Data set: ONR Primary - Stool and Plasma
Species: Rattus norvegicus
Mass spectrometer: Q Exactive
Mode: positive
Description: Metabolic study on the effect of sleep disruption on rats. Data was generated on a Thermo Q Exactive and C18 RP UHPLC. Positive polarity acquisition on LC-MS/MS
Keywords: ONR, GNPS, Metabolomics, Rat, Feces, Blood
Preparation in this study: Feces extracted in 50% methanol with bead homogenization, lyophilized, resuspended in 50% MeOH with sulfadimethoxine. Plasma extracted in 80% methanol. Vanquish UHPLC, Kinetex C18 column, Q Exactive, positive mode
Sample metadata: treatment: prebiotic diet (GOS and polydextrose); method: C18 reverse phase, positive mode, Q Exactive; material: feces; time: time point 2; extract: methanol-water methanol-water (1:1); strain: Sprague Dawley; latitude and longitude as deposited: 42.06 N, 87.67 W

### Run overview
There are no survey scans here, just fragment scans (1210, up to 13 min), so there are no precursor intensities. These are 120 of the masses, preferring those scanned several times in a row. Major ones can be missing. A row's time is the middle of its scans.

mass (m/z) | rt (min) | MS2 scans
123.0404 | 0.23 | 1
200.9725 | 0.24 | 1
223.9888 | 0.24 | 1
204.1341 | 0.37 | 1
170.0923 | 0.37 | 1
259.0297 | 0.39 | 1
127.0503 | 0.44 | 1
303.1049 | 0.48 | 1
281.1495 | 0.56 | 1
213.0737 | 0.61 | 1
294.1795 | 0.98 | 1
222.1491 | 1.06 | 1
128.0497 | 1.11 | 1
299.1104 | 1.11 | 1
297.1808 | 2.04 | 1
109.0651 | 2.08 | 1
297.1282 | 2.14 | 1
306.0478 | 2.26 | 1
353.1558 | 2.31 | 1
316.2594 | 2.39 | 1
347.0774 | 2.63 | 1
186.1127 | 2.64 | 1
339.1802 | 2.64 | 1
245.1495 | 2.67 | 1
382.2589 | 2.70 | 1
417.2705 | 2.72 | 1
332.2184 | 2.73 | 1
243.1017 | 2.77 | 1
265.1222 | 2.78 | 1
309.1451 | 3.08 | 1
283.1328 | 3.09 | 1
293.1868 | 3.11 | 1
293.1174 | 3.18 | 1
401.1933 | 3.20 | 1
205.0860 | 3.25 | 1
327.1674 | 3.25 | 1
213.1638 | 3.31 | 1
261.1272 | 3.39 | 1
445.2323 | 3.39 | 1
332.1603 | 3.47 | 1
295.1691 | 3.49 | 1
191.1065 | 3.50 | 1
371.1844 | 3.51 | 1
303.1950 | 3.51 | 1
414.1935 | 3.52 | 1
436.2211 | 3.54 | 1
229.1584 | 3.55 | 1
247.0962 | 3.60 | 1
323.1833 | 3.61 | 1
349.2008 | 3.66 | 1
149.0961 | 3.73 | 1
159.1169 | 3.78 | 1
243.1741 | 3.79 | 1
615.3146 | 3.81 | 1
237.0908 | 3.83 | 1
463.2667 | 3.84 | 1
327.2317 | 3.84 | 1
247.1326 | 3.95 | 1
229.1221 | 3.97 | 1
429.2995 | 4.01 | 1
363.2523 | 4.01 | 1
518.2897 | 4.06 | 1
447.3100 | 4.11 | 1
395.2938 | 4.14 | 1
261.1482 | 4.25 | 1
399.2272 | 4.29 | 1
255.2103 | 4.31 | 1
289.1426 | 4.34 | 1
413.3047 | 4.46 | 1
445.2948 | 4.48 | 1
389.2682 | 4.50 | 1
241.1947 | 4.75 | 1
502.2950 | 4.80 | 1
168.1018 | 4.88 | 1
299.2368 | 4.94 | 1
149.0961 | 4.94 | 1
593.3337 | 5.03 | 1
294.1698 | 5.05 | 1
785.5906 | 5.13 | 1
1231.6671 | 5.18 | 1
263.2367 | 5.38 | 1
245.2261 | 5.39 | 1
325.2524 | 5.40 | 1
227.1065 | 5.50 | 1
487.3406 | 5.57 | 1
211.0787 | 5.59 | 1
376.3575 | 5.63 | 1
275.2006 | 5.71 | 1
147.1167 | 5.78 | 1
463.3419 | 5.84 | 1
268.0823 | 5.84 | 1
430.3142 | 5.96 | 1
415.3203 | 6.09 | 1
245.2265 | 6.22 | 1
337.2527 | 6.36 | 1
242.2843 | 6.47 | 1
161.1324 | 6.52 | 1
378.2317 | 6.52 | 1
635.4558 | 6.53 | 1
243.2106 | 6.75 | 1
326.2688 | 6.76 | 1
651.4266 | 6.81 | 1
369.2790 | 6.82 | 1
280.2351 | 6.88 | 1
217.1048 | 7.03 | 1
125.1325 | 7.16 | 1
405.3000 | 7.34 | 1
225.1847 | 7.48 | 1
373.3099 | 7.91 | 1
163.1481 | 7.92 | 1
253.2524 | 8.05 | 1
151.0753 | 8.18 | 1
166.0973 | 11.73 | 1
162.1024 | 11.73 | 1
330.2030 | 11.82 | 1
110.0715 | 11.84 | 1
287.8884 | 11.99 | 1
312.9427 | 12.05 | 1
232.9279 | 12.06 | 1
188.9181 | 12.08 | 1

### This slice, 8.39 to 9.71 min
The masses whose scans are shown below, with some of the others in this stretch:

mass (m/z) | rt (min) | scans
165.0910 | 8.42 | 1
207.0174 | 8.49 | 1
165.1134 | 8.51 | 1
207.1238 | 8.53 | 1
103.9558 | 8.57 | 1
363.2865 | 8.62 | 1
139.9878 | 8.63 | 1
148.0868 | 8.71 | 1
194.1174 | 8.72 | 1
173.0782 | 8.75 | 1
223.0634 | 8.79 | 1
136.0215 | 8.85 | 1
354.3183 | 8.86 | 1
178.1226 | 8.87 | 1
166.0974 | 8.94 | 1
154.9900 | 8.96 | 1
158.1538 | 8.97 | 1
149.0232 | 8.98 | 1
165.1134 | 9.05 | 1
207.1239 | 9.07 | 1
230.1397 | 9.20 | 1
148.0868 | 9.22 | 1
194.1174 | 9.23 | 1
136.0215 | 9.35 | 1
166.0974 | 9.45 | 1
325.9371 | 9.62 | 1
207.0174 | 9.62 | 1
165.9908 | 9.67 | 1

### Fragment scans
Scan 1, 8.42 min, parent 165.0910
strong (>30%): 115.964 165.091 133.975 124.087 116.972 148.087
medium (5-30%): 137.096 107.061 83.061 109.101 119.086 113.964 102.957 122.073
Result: Tentative composition C10H13O2+.

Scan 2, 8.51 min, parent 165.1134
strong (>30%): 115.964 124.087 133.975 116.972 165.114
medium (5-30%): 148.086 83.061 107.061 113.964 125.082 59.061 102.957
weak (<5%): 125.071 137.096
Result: Tentative composition C8H13N4+. Some main peaks are unassigned, so the spectrum may be mixed.

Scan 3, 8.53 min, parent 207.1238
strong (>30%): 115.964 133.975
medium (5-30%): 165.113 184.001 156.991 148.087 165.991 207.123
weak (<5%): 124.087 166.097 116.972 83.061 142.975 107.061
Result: Ion formula C10H15N4O+; adduct and structure open. This scan alone may not settle the call. Some main peaks are unassigned, so the spectrum may be mixed.

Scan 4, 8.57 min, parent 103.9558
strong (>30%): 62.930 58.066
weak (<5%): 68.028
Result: Likely inorganic or metal-containing ion. This scan alone may not settle the call. Estimated probability 0.78.

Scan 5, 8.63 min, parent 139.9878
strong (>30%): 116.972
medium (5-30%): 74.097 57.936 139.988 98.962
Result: Likely inorganic or metal-containing ion. Estimated probability 0.80.

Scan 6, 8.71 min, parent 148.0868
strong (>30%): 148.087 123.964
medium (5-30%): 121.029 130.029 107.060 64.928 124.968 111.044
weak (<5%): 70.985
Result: Tentative composition C8H10N3+. May be an in-source fragment.

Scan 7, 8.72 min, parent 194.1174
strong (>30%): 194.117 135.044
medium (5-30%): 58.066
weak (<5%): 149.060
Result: C11H16NO2+; most likely C11H15NO2 as [M+H]+. No structure assigned. Estimated probability 0.94.
Chance of each structure for C11H15NO2 [M+H]+:
  1,3-Benzodioxolylbutanamine, CCC(N)Cc1ccc2c(c1)OCO2 (0.09)
  3-[[ethyl(methyl)amino]methyl]benzoic acid, CCN(C)Cc1cccc(C(=O)O)c1 (0.07)
  CNC(C)Cc1cccc(C(=O)O)c1 (in silico) (0.04)
  something else (0.80)
Assigned peaks:
  194.117: C11H16NO2+ precursor
  149.060: C9H9O2+ loss of C2H7N
  135.044: C8H7O2+ loss of C3H9N
  58.066: C3H8N+

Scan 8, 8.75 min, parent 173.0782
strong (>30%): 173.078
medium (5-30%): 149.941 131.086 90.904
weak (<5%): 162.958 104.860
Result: Likely inorganic or metal-containing ion. This scan alone may not settle the call. Estimated probability 0.78.

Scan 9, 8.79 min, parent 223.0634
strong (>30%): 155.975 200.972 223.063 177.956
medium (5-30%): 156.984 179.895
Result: Likely inorganic or metal-containing ion. Estimated probability 0.80.

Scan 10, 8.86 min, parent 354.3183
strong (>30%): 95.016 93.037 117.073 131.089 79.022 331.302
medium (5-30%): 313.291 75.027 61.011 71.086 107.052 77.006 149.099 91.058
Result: Fragments with one fitting formula: 71.086 C5H11+. Formula: undetermined. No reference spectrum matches.

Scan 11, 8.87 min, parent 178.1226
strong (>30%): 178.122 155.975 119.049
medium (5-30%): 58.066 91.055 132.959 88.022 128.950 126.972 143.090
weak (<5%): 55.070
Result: Ion formula C11H16NO+; adduct and structure open.

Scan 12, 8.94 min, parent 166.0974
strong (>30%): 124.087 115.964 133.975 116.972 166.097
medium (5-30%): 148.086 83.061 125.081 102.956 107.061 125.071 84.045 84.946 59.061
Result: Ion formula C8H12N3O+; adduct and structure open. This scan alone may not settle the call.

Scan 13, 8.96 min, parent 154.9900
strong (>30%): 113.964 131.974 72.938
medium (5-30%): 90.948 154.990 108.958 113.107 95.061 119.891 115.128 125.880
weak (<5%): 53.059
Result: Likely inorganic or metal-containing ion. Estimated probability 0.80.

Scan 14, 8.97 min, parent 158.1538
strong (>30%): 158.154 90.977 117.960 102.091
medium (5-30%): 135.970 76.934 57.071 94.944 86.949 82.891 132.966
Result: C9H20NO+; most likely C9H19NO as [M+H]+. No structure assigned.

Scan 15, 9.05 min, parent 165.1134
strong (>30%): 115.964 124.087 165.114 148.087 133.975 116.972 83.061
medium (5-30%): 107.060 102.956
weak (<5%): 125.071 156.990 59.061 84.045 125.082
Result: Tentative composition C8H13N4+. Estimated probability 0.88.
Assigned peaks:
  165.114: C8H13N4+ precursor
  148.087: C8H10N3+ loss of NH3
  125.082: C5H9N4+ loss of C3H4
  124.087: C6H10N3+ loss of C2H3N
  107.060: C6H7N2+ loss of C2H6N2
  83.061: C4H7N2+ loss of C4H6N2
  59.061: C2H7N2+

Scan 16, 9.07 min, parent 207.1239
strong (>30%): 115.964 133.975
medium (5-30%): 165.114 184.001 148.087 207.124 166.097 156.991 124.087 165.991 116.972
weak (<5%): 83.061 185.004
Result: Ion formula C10H15N4O+; adduct and structure open. This scan alone may not settle the call. Some main peaks are unassigned, so the spectrum may be mixed.

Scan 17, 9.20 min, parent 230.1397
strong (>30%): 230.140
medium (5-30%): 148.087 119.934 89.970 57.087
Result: C12H16N5+; most likely C12H15N5 as [M+H]+. No structure assigned. This scan alone may not settle the call. Estimated probability 0.84.
Assigned peaks:
  230.140: C12H16N5+ precursor
  148.087: C8H10N3+ loss of C4H6N2

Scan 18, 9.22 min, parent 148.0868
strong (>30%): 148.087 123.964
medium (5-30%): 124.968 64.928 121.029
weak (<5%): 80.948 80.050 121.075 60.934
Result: C8H10N3+; most likely C8H9N3 as [M+H]+. No structure assigned.

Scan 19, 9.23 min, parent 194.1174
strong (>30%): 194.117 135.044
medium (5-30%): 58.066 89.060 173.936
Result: C11H16NO2+; most likely C11H15NO2 as [M+H]+. No structure assigned. Estimated probability 0.90.
Chance of each structure for C11H15NO2 [M+H]+:
  1,3-Benzodioxolylbutanamine, CCC(N)Cc1ccc2c(c1)OCO2 (0.11)
  CNC(C)Cc1cccc(C(=O)O)c1 (in silico) (0.04)
  3-[[ethyl(methyl)amino]methyl]benzoic acid, CCN(C)Cc1cccc(C(=O)O)c1 (0.04)
  something else (0.81)
Assigned peaks:
  194.117: C11H16NO2+ precursor
  135.044: C8H7O2+ loss of C3H9N
  58.066: C3H8N+

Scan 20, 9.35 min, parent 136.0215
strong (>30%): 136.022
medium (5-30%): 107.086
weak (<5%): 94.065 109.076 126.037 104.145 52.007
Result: Tentative composition C7H6NS+. This scan alone may not settle the call.

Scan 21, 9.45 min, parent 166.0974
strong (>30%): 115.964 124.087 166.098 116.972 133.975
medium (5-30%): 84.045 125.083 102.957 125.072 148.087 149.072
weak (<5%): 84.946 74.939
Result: Ion formula C8H12N3O+; adduct and structure open. This scan alone may not settle the call.

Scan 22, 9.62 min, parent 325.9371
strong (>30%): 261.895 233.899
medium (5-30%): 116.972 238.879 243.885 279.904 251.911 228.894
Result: Likely inorganic or metal-containing ion. Estimated probability 0.80.

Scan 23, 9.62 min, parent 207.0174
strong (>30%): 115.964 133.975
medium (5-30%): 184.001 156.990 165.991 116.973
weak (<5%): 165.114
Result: Likely inorganic or metal-containing ion. This scan alone may not settle the call. Estimated probability 0.78.

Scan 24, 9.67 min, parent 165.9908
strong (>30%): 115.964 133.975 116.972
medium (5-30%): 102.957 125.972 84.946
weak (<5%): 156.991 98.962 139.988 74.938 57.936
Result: Likely inorganic or metal-containing ion. Estimated probability 0.80.

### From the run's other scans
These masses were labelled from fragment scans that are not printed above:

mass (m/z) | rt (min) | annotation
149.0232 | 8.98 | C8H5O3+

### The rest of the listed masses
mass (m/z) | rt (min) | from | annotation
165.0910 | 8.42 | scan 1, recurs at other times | tentatively C10H13O2+ (perhaps background, or a peak's tail)
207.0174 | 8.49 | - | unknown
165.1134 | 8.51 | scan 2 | tentatively C8H13N4+ (the spectrum may be mixed)
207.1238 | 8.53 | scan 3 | probably C10H15N4O+ (the spectrum may be mixed)
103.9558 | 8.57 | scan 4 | probably an inorganic or metal-containing ion
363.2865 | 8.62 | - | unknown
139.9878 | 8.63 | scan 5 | probably an inorganic or metal-containing ion
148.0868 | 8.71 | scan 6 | tentatively C8H10N3+
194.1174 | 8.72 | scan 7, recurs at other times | probably C11H15NO2 [M+H]+ (perhaps background, or a peak's tail)
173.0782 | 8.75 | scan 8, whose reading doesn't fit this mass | unknown
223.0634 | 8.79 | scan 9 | probably an inorganic or metal-containing ion
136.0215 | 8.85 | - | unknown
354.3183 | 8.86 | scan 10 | unknown
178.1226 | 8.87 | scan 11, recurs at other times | probably C11H16NO+ (perhaps background, or a peak's tail)
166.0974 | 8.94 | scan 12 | probably C8H12N3O+
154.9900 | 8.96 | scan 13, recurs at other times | probably an inorganic or metal-containing ion (perhaps background, or a peak's tail)
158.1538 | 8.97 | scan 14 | probably C9H19NO [M+H]+
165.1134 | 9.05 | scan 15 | tentatively C8H13N4+
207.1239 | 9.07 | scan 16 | probably C10H15N4O+ (the spectrum may be mixed)
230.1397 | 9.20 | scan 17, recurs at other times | probably C12H15N5 [M+H]+ (perhaps background, or a peak's tail)
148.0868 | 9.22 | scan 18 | probably C8H9N3 [M+H]+
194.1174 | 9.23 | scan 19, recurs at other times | probably C11H15NO2 [M+H]+ (perhaps background, or a peak's tail)
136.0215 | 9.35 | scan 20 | tentatively C7H6NS+
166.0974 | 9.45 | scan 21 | probably C8H12N3O+
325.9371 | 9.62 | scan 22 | probably an inorganic or metal-containing ion
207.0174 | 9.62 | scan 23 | probably an inorganic or metal-containing ion
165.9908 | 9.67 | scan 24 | probably an inorganic or metal-containing ion